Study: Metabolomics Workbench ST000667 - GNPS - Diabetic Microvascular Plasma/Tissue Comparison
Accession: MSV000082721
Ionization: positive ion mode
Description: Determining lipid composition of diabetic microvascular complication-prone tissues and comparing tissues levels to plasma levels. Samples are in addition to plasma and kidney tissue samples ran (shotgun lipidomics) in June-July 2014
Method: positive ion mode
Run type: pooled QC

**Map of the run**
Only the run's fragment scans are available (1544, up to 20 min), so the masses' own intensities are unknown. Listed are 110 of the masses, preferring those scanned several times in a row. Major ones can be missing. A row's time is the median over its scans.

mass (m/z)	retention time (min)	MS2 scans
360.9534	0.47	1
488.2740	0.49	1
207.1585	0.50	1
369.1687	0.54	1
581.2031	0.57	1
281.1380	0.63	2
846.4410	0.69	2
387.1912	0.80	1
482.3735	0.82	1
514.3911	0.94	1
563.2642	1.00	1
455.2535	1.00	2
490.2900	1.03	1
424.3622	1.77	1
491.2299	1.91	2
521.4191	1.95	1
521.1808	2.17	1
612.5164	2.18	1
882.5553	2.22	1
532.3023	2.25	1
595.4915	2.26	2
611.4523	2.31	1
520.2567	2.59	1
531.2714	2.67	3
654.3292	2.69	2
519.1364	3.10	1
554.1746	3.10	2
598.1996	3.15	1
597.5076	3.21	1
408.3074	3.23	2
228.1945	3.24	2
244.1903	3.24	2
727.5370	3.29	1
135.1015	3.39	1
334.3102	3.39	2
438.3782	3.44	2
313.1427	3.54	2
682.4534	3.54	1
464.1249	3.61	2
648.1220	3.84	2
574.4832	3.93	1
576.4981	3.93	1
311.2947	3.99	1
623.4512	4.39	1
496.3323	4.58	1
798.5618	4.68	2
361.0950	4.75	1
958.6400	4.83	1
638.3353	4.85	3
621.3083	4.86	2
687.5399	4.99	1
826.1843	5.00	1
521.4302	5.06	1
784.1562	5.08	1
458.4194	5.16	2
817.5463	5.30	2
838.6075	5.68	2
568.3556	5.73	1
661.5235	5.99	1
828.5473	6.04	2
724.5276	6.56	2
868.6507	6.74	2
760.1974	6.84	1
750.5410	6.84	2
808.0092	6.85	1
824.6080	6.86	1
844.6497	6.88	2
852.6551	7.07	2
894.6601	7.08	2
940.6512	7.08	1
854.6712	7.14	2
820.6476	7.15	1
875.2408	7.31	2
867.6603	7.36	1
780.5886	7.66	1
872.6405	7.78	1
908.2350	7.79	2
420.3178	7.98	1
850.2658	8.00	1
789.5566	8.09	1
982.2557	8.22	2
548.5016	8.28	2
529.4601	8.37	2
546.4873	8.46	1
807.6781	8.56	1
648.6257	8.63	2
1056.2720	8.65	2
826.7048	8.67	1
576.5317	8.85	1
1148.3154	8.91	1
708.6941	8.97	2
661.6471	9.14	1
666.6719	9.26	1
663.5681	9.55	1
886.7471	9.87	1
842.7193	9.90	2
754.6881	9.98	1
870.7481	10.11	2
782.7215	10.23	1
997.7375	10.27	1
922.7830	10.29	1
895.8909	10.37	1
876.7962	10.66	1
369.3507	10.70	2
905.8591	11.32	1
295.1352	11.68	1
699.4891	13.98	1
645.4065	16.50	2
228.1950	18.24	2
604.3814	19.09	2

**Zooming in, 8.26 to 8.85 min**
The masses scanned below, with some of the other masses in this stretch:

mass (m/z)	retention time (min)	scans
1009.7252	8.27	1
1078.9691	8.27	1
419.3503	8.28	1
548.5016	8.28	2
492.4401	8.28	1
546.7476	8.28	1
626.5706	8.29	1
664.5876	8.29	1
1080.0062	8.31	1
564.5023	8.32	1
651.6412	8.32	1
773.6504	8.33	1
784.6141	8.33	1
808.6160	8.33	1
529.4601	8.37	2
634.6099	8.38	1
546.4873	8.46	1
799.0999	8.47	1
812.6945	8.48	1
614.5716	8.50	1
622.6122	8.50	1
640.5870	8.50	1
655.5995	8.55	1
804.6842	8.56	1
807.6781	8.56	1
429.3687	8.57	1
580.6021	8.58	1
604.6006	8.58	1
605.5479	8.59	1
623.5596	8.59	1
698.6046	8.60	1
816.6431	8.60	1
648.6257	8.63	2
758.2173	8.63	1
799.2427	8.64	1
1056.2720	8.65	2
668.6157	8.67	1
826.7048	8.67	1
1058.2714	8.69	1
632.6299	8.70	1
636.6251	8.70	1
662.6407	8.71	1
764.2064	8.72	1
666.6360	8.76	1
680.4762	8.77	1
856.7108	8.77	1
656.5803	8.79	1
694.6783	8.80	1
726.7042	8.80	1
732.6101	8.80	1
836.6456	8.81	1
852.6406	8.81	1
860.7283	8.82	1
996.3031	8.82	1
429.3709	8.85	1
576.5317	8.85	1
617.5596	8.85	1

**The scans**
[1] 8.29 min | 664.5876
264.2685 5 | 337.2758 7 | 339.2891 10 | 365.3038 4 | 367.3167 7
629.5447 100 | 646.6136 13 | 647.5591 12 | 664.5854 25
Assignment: Composition C41H78NO5+; not identified further.

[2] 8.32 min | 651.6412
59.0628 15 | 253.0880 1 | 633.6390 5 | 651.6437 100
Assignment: Ion formula probably C42H84NO3+. The selected precursor is its M+1 isotope peak.

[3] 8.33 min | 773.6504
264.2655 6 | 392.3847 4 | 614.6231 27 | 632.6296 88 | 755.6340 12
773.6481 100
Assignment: Tentatively the lipid PE-Cer 42:1;O2 (C44H89N2O6P, [M+H]+).
Fragment ions:
614.6231: C42H80NO+
773.6481: precursor

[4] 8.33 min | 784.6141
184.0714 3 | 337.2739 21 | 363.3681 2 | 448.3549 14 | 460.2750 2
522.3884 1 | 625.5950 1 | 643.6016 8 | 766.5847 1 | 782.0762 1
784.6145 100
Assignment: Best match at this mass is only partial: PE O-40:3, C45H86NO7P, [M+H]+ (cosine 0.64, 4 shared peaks). Precursor loses C2H8NO4P to 643.6016.

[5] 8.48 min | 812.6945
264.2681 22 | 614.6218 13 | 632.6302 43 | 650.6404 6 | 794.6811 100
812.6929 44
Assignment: Composition C48H94NO8+; not identified further.

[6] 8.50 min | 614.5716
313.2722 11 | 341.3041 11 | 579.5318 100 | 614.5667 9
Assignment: C37H76NO5+; most likely C37H72O5 as [M+NH4]+. No structure assigned. Class: Glycerolipids.
Fragment ions:
313.2722: C19H37O3+
341.3041: C21H41O3+
579.5318: C37H71O4+
614.5667: precursor

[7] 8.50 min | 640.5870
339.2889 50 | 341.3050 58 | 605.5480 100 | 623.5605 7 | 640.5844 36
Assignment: DG 18:0_18:1, C39H74O5, [M+NH4]+; diacylglycerol by its class-specific fragments.
Fragment ions:
339.2889: C21H39O3+
341.3050: C21H41O3+
605.5480: C39H73O4+
623.5605: C39H75O5+
640.5844: precursor

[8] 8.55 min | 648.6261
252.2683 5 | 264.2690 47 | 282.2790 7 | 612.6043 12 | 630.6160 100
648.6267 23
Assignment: Lipid: Cer 18:1;O2/24:1 (C42H81NO3, [M+H]+).
Fragment ions:
252.2683: C17H34N+
264.2690: C18H34N+
282.2790: C18H36NO+
612.6043: C42H78NO+
630.6160: C42H80NO2+
648.6267: precursor

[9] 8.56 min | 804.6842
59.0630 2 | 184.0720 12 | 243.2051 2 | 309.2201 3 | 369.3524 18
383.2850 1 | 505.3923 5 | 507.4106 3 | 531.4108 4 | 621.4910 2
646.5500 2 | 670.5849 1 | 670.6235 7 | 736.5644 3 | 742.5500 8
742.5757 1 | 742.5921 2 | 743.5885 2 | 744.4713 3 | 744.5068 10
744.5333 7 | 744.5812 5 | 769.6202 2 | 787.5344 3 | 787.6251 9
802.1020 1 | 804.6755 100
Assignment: Level 3: PC O-38:0 | C46H94NO7P | [M+H]+.
Fragment ions:
369.3524: C27H45+
621.4910: C34H70O7P+
646.5500: C37H77NO5P+
670.6235: C41H85NO3P+

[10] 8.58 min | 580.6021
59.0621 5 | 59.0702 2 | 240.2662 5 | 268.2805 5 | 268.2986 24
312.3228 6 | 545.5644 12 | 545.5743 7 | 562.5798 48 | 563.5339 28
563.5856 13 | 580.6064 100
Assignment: Composition C38H78NO2+; not identified further. A better scan would help confirm this.

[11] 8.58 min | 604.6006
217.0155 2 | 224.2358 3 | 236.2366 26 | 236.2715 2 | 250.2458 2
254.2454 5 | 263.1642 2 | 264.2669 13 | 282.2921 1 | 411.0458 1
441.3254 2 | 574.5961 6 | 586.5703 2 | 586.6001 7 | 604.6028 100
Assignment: Fragments are those of a ceramide. Mass fits Cer 40:1;O2, C40H79NO3, as [M+H-H2O]+.
Fragment ions:
236.2366: C16H30N+
264.2669: C18H34N+
574.5961: C39H76NO+
604.6028: precursor

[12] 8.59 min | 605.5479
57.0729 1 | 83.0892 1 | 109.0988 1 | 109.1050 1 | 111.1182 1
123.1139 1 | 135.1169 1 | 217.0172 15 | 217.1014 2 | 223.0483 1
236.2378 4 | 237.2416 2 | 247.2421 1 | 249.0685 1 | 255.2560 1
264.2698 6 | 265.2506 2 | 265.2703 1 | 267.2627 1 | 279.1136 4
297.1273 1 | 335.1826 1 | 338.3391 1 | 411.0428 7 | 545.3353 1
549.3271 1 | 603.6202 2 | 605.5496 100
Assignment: Ion formula probably C39H73O4+.

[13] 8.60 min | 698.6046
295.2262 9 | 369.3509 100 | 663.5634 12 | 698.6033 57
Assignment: C45H80NO4+; most likely C45H76O4 as [M+NH4]+. No structure assigned. Class: Steroids and steroid derivatives.
Fragment ions:
295.2262: C18H31O3+
369.3509: C27H45+
698.6033: precursor

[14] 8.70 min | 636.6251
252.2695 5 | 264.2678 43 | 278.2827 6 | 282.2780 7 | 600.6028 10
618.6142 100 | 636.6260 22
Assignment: Cer 18:1;O2/23:0, C41H81NO3, [M+H]+; ceramide by its class-specific fragments.
Fragment ions:
252.2695: C17H34N+
264.2678: C18H34N+
278.2827: C19H36N+
282.2780: C18H36NO+
636.6260: precursor

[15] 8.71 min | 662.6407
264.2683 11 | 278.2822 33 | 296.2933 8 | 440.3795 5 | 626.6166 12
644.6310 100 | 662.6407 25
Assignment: C43H84NO3+; most likely C43H83NO3 as [M+H]+. No structure assigned. A better scan would help confirm this.
Fragment ions:
264.2683: C18H34N+
296.2933: C19H38NO+
644.6310: C43H82NO2+
662.6407: precursor

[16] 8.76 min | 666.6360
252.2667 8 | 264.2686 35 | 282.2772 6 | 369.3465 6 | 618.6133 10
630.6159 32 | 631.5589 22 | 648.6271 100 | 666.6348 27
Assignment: Lipid Cer 42:1;O3 (C42H83NO4, [M+H]+); chains and positions are not fixed.
Fragment ions:
264.2686: C18H34N+
630.6159: C42H80NO2+
648.6271: C42H82NO3+
666.6348: precursor

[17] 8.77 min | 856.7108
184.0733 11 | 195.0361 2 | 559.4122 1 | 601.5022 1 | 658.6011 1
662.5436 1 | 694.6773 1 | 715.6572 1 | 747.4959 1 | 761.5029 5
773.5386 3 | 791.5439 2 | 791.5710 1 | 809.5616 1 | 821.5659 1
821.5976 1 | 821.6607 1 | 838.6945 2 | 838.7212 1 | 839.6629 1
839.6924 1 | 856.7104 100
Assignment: Level 3: PC O-42:2 | C50H98NO7P | [M+H]+.
Fragment ions:
184.0733: C5H15NO4P+
559.4122: C31H60O6P+
839.6924: C50H96O7P+
856.7104: precursor

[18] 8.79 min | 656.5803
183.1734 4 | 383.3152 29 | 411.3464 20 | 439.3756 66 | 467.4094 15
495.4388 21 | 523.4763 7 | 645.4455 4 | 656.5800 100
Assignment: triacylglycerol; TG 36:0; C39H74O6; [M+NH4]+.
Fragment ions:
183.1734: C12H23O+
383.3152: C23H43O4+
411.3464: C25H47O4+
439.3756: C27H51O4+
467.4094: C29H55O4+
495.4388: C31H59O4+
656.5800: precursor

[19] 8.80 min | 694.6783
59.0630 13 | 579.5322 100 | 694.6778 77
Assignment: Likely inorganic or metal-containing ion.

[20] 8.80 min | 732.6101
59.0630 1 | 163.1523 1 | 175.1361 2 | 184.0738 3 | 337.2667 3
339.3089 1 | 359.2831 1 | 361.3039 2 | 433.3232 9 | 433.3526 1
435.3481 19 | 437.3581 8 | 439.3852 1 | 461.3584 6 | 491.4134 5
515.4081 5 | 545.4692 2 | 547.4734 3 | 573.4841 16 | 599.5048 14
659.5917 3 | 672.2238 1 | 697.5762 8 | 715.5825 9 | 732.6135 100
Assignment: Composition C45H82NO6+; not identified further. Class: Glycerolipids.
Fragment ions:
433.3526: C24H49O6+
435.3481: C27H47O4+
491.4134: C31H55O4+
515.4081: C33H55O4+
547.4734: C35H63O4+
573.4841: C37H65O4+
599.5048: C39H67O4+
697.5762: C45H77O5+
732.6135: precursor

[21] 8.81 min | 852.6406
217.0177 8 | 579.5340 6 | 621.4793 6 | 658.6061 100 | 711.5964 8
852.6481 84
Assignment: Likely the lipid PE 42:1 (C47H92NO8P, [M+Na]+). This ion alone may not settle the call.

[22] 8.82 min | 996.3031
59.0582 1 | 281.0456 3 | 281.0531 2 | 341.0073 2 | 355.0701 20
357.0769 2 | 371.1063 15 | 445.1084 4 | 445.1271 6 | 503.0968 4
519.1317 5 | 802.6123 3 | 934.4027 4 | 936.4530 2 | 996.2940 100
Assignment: Likely siloxane background ion. A better scan would help confirm this.

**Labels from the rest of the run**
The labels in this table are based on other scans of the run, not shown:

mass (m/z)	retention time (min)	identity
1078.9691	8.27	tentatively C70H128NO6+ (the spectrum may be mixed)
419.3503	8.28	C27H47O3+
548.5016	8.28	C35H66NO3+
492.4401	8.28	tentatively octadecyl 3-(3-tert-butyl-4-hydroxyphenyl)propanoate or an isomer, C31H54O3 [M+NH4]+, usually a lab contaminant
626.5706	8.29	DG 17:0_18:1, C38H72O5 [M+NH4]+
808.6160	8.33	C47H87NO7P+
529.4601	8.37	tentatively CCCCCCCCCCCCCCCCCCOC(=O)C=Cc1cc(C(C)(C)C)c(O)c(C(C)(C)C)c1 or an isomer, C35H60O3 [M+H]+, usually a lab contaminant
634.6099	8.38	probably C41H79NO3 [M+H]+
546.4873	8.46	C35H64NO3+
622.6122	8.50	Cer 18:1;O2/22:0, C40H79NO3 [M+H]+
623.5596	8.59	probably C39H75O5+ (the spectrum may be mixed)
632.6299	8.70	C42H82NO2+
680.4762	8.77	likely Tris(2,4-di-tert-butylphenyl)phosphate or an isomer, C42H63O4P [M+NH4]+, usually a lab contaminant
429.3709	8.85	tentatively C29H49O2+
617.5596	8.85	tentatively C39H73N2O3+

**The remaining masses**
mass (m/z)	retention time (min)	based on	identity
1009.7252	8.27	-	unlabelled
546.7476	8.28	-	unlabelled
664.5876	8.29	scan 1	probably C41H78NO5+
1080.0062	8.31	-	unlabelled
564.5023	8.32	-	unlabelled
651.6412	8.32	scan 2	perhaps an isotope peak of C42H84NO3+
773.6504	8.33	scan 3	tentatively PE-Cer 42:1;O2, C44H89N2O6P [M+H]+
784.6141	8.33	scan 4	unlabelled
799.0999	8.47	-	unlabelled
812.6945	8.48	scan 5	probably C48H94NO8+
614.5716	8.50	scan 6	probably C37H72O5 [M+NH4]+
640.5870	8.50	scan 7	DG 18:0_18:1, C39H74O5 [M+NH4]+
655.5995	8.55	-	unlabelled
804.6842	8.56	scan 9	PC O-38:0, C46H94NO7P [M+H]+
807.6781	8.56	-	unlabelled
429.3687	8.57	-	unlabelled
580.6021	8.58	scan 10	probably C38H78NO2+
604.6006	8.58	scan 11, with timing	probably [M+H-H2O]+ of the molecule that gives 622.6122 (Cer 18:1;O2/22:0)
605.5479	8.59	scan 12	tentatively C39H73O4+
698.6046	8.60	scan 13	probably C45H76O4 [M+NH4]+
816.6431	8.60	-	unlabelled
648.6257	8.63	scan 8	Cer 18:1;O2/24:1, C42H81NO3 [M+H]+
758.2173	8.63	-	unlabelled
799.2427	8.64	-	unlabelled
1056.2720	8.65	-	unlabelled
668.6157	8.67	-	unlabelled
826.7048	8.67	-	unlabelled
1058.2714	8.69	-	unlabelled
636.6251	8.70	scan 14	Cer 18:1;O2/23:0, C41H81NO3 [M+H]+
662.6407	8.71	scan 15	probably C43H83NO3 [M+H]+
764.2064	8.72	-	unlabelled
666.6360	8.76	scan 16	Cer 42:1;O3, C42H83NO4 [M+H]+
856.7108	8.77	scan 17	PC O-42:2, C50H98NO7P [M+H]+
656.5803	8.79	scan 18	TG 36:0, C39H74O6 [M+NH4]+
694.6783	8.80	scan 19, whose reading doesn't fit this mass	unlabelled
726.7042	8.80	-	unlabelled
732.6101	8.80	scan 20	C45H82NO6+
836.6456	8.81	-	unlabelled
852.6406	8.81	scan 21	likely PE 42:1, C47H92NO8P [M+Na]+
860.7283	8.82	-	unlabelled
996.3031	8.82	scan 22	probably a siloxane background ion
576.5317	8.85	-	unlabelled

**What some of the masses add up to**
- At 8.50 min, 2 masses probably come from one molecule, Cer 18:1;O2/22:0 (C40H79NO3): 622.6122 [M+H]+ and 604.6006 [M+H-H2O]+.